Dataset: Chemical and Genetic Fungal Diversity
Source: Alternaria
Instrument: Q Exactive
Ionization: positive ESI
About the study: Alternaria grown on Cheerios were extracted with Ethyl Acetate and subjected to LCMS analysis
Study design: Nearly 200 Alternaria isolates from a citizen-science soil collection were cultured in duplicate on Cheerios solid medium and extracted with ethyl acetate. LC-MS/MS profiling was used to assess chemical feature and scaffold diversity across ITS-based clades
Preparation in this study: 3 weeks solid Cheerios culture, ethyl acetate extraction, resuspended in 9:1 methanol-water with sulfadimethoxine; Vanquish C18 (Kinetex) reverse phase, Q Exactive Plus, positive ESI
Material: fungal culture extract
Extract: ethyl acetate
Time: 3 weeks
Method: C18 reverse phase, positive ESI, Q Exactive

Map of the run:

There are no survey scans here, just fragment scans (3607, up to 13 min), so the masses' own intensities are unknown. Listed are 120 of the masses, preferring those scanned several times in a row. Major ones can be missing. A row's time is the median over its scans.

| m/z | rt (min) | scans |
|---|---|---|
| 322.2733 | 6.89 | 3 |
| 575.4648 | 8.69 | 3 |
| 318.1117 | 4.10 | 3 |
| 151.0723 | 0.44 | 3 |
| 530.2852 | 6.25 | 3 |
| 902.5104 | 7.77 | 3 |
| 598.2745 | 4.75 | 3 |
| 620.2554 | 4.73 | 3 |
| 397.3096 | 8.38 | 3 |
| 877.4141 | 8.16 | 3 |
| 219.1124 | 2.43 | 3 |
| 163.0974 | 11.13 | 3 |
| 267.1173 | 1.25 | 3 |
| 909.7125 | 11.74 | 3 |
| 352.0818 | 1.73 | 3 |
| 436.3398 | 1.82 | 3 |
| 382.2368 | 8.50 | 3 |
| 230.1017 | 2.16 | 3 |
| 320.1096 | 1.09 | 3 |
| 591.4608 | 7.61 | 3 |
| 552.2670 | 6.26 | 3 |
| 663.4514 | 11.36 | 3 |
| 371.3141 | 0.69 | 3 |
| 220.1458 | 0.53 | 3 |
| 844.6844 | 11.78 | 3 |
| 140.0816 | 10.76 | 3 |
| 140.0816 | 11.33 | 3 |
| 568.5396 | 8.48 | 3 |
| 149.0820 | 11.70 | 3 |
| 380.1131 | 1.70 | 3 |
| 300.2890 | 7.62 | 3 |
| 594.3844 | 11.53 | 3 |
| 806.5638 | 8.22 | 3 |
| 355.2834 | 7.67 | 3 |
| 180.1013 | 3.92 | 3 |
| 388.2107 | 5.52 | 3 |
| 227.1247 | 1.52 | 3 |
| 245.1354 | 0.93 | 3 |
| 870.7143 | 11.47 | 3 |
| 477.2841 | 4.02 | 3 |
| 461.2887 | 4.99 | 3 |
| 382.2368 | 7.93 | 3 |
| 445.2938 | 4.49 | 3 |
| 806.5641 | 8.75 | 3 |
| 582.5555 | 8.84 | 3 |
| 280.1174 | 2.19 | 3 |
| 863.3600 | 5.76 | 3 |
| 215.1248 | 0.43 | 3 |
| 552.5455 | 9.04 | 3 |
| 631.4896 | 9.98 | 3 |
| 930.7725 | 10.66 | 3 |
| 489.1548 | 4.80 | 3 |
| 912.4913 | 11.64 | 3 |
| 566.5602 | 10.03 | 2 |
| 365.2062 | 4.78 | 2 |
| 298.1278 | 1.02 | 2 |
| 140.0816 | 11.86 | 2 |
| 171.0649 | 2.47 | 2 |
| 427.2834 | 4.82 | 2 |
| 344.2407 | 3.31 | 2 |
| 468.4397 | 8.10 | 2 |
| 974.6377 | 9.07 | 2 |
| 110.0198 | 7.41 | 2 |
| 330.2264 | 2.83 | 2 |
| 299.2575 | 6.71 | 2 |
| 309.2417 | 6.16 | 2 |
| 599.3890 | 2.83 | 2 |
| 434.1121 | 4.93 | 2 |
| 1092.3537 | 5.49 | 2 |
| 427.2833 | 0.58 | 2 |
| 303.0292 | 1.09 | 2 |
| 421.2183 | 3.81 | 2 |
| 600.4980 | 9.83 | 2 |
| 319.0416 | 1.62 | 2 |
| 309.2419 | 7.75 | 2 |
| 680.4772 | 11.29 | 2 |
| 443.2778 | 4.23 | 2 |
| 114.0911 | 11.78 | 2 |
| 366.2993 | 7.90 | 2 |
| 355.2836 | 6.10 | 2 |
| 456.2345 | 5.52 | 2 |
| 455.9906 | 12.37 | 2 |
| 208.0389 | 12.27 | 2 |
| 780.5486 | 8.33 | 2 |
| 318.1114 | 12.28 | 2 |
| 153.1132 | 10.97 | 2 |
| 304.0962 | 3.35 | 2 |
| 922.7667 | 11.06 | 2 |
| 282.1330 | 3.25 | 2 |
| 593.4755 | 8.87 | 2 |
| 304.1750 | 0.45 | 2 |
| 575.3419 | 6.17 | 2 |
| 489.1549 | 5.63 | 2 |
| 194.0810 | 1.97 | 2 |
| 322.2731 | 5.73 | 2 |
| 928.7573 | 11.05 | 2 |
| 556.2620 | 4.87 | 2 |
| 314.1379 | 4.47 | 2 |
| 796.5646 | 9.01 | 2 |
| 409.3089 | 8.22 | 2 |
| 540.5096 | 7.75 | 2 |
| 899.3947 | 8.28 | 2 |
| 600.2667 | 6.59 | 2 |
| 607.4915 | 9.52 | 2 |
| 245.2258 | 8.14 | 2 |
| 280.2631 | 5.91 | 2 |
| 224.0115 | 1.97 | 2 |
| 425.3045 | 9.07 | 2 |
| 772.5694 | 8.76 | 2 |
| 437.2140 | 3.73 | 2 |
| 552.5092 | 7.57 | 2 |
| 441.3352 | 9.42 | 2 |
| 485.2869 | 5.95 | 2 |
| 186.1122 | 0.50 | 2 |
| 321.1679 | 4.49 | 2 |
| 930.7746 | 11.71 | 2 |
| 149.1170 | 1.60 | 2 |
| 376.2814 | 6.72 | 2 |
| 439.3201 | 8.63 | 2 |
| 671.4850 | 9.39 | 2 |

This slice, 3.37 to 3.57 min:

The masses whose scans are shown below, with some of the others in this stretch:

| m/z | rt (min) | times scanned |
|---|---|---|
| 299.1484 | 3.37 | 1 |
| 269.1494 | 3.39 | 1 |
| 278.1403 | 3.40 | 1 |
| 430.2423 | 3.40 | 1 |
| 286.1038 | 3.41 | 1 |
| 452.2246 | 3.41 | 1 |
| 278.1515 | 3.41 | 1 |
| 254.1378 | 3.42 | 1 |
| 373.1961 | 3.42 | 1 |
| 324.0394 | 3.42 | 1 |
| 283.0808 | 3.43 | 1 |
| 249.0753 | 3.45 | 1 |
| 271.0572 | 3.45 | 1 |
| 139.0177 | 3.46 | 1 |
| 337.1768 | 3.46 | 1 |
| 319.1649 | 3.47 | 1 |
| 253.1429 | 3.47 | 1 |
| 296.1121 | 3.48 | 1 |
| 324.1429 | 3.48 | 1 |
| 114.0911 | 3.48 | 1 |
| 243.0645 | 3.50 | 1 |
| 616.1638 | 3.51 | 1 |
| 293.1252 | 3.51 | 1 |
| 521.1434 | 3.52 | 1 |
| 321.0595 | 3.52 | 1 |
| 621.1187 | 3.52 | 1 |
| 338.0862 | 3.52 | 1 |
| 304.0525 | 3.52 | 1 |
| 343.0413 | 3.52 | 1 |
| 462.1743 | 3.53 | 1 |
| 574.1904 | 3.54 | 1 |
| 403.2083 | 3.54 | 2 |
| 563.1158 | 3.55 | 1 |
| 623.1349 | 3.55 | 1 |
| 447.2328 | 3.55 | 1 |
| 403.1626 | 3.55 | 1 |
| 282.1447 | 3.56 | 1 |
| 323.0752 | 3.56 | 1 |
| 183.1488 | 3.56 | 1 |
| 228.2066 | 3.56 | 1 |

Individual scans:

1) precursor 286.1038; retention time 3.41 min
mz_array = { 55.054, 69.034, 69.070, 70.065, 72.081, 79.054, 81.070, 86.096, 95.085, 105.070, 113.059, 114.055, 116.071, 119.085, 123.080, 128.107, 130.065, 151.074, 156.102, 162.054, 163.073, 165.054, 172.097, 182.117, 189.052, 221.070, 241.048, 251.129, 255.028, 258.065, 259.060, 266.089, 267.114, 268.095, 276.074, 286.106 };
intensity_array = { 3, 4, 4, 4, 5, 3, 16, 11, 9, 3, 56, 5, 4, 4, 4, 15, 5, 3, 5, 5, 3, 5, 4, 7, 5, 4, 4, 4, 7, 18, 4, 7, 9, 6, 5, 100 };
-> Best ion formula, uncertain: C14H17NNaO4+. A better scan would help confirm this. Estimated probability 0.62.

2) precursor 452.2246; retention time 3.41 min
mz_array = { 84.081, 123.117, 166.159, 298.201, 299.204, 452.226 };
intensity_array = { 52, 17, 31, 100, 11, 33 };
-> Fragment formulas: 298.201 C16H28NO4+, 166.159 C11H20N+, 84.081 C5H10N+. Tentatively COC(=O)CCC(=O)OCCN1C(C)(C)CC(OC(=O)CCC(=O)OC)CC1(C)C (C21H35NO8, [M+Na]+). Estimated probability 0.52.
Structure candidates for C21H35NO8 [M+Na]+, most likely first: COC(=O)CCC(=O)OCCN1C(C)(C)CC(OC(=O)CCC(=O)OC)CC1(C)C 52% | other 48%

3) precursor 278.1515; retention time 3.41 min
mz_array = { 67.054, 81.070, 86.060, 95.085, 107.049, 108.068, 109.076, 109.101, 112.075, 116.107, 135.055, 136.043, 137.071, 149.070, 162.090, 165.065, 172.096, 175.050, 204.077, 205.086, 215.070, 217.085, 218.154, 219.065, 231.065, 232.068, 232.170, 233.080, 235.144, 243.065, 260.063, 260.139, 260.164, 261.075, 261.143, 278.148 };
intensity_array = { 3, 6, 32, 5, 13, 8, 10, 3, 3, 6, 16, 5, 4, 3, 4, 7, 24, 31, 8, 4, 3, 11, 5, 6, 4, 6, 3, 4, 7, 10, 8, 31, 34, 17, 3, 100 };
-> Low-mass fragments fit 172.096 C8H14NO3+, 109.076 C6H9N2+, 107.049 C7H7O+, 86.060 C4H8NO+, 81.070 C6H9+.

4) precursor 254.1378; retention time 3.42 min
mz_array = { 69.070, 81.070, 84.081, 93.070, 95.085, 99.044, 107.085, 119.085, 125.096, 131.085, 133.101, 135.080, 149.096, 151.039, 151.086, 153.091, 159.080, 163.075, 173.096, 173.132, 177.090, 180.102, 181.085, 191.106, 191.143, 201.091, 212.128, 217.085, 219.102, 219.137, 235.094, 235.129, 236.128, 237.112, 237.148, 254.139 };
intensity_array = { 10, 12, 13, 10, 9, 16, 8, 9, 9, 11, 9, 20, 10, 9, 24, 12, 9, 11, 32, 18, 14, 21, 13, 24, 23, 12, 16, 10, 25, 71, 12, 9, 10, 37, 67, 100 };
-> Precursor loses NH3 to 237.112, H2O to 236.128, C2H2O to 212.128, C3H9NO2 to 163.075. Ion formula C13H20NO4+; adduct and structure open. Estimated probability 1.00.

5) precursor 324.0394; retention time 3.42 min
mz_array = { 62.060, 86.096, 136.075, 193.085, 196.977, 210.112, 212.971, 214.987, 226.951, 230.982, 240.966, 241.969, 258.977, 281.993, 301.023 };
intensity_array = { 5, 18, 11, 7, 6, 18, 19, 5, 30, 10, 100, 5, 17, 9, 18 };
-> Low-mass fragments fit 136.075 C8H10NO+, 86.096 C5H12N+. Possible markers: 86.096 (leucine or isoleucine immonium). Formula candidates: C12H16Cl2NO5+, score 0.33.

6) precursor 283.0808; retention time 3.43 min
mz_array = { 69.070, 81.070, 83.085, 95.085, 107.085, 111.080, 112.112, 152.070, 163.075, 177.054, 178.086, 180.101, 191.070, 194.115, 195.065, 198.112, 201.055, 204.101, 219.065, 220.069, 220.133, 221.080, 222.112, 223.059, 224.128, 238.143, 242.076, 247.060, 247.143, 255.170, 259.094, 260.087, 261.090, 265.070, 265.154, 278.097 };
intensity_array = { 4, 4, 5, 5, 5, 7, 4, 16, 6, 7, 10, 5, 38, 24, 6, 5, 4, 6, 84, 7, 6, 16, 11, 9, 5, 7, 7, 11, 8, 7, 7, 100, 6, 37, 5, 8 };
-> Precursor loses H2O to 265.070, 2 H2O to 247.060, CH2O2 + H2O to 219.065. C13H15O7+; most likely C13H14O7 as [M+H]+. No structure assigned. Estimated probability 0.98.

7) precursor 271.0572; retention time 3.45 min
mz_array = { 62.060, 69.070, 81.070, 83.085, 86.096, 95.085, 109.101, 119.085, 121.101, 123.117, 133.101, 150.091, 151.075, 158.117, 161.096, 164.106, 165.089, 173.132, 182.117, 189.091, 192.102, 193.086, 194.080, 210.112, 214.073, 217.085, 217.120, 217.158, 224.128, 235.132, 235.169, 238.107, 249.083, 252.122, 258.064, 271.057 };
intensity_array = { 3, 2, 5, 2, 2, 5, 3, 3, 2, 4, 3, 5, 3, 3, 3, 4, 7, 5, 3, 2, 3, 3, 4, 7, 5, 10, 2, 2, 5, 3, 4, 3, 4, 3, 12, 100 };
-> Low-mass fragments fit 119.085 C9H11+, 83.085 C6H11+, 81.070 C6H9+, 69.070 C5H9+, 62.060 C2H8NO+.

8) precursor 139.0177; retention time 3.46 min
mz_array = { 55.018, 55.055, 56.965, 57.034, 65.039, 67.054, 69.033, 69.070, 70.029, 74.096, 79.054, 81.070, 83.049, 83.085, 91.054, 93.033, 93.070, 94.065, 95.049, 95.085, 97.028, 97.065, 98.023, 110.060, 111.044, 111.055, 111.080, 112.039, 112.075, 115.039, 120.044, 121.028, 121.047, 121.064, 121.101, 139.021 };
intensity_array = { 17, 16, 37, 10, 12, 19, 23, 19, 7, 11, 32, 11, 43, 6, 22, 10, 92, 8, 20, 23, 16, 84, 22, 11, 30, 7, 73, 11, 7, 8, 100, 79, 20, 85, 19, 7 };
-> Low-mass fragments fit 65.039 C5H5+, 57.034 C3H5O+, 55.055 C4H7+.

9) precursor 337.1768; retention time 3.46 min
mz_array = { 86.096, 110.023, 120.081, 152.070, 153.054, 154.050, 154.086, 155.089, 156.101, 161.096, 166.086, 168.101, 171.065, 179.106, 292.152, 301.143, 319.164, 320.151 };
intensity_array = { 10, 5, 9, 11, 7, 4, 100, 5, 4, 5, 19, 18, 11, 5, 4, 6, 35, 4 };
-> Low-mass fragments fit 171.065 C8H11O4+, 154.086 C8H12NO2+, 152.070 C8H10NO2+, 120.081 C8H10N+, 86.096 C5H12N+.

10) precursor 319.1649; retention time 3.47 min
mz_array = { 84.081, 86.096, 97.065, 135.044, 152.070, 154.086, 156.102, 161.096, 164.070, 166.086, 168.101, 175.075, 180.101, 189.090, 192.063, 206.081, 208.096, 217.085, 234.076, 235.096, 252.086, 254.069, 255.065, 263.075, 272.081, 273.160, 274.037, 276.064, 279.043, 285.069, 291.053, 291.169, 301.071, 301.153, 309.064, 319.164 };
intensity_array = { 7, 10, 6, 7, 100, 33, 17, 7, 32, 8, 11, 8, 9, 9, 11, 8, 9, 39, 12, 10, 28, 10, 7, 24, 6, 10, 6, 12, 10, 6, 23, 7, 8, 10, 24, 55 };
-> Precursor loses H2O to 301.153. Low-mass fragments fit 156.102 C8H14NO2+, 154.086 C8H12NO2+, 152.070 C8H10NO2+, 86.096 C5H12N+, 84.081 C5H10N+. Formula candidates: C17H23N2O4+, score 0.79. Top candidate: [M+H]+ of C17H22N2O4.

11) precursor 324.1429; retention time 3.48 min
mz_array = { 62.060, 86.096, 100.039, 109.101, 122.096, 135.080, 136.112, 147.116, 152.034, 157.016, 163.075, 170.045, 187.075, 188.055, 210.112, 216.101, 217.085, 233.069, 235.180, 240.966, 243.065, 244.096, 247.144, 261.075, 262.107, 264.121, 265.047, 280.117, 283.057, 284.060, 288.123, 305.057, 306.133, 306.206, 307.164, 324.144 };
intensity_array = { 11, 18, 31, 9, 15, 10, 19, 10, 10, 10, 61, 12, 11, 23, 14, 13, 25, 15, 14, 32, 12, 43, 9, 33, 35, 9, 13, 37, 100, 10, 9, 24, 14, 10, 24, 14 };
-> Likely metal adduct ion. Estimated probability 0.63.

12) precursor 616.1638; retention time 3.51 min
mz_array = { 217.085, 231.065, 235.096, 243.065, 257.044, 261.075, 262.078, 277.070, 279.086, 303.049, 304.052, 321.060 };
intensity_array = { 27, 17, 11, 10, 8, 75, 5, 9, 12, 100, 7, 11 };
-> C29H30NO14+; most likely C29H26O14 as [M+NH4]+. No structure assigned. A better scan would help confirm this. Estimated probability 0.78.

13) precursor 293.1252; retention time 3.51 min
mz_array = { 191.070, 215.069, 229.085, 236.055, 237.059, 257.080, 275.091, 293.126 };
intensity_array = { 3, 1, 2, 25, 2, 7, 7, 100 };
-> Tentatively Quinolactacin A, CCC(C)C1N=C(O)c2c1n(C)c1ccccc1c2=O (C16H18N2O2, [M+Na]+). Estimated probability 0.63. Likely class: Quinolines and derivatives.
Structure candidates for C16H18N2O2 [M+Na]+, most likely first: Quinolactacin A, CCC(C)C1N=C(O)c2c1n(C)c1ccccc1c2=O 63% | Quinolactacin E, CC(C)CC1NC(=O)c2c1n(C)c1ccccc1c2=O 5% | other 32%

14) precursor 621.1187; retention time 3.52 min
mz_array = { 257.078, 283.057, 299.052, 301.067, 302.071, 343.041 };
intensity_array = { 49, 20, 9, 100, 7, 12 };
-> Elutes with scan 12, and together they fit one molecule, C29H26O14, as [M+NH4]+ there and [M+Na]+ here. The ion is then C29H26NaO14+.

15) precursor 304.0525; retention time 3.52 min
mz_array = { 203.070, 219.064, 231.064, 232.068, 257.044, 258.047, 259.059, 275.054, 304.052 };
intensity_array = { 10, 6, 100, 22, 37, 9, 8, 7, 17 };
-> Best ion formula, uncertain: C15H11O7+. What was isolated is the M+1 isotope of that ion. Estimated probability 0.75.

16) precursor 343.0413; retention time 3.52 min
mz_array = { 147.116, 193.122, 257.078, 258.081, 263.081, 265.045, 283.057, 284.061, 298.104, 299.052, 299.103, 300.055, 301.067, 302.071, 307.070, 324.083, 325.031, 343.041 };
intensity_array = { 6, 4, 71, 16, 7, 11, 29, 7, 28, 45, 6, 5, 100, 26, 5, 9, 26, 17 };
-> Precursor loses H2O to 325.031, CO2 to 299.052. C15H12NaO8+; most likely C15H12O8 as [M+Na]+. No structure assigned. Much of the strong signal is not assigned to this ion.

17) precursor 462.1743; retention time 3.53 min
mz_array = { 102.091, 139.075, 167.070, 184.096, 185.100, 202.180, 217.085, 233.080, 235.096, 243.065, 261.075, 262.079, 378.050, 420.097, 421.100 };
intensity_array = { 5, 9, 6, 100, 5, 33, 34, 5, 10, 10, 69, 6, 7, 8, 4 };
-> C23H28NO9+; most likely C23H27NO9 as [M+H]+. No structure assigned. Estimated probability 0.81.

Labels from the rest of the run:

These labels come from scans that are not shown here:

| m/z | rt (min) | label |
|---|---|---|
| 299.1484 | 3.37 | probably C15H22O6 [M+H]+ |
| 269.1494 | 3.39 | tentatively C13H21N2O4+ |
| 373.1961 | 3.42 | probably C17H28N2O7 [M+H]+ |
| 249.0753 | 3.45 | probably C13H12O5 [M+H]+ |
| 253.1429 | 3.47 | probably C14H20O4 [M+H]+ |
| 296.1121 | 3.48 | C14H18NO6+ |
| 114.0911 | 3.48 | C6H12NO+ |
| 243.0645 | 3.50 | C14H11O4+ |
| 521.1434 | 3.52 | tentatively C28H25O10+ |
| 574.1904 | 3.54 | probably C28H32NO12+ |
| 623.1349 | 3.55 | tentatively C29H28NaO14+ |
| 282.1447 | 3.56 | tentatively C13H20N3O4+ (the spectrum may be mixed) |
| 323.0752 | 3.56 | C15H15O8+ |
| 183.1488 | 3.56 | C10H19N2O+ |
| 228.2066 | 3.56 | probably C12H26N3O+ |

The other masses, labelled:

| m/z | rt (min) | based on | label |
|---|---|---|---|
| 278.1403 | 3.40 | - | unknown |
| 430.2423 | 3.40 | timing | probably [M+H]+ of the molecule that gives 452.2246 (C21H35NO8), usually a lab contaminant |
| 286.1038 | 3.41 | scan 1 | tentatively C14H17NNaO4+ |
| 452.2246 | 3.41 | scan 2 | tentatively COC(=O)CCC(=O)OCCN1C(C)(C)CC(OC(=O)CCC(=O)OC)CC1(C)C, C21H35NO8 [M+Na]+, usually a lab contaminant |
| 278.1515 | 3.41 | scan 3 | unknown |
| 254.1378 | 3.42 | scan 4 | C13H20NO4+ |
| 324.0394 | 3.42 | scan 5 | unknown |
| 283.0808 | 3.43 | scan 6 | probably C13H14O7 [M+H]+ |
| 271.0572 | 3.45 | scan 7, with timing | probably [M+Na]+ of the molecule that gives 249.0753 (C13H12O5) |
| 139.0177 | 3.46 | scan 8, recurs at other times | unknown (perhaps background, or a peak's tail) |
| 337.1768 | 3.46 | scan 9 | unknown |
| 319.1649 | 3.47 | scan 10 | unknown |
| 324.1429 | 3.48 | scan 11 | probably a metal adduct ion |
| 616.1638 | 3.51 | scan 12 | probably C29H26O14 [M+NH4]+ |
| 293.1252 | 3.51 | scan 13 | tentatively Quinolactacin A, C16H18N2O2 [M+Na]+ |
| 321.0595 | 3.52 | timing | probably [M+H]+ of the molecule that gives 343.0413 (C15H12O8) |
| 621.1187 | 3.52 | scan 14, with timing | probably [M+Na]+ of the molecule that gives 616.1638 (C29H26O14) |
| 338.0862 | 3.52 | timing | probably [M+NH4]+ of the molecule that gives 343.0413 (C15H12O8) |
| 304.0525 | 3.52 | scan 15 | perhaps an isotope peak of C15H11O7+ |
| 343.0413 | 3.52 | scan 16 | probably C15H12O8 [M+Na]+ (the spectrum may be mixed) |
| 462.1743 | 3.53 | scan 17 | probably C23H27NO9 [M+H]+ |
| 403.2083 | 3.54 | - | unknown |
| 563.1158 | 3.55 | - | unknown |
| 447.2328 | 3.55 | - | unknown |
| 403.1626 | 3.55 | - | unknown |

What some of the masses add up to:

- At 3.41 min, 2 masses probably come from one molecule, tentatively COC(=O)CCC(=O)OCCN1C(C)(C)CC(OC(=O)CCC(=O)OC)CC1(C)C (C21H35NO8), usually a lab contaminant: 452.2246 [M+Na]+ and 430.2423 [M+H]+.
- At 3.45 min, 2 masses probably come from one molecule, C13H12O5: 249.0753 [M+H]+ and 271.0572 [M+Na]+.
- At 3.51 min, 2 masses probably come from one molecule, C29H26O14: 616.1638 [M+NH4]+ and 621.1187 [M+Na]+.
- At 3.52 min, 3 masses probably come from one molecule, C15H12O8: 343.0413 [M+Na]+, 321.0595 [M+H]+ and 338.0862 [M+NH4]+.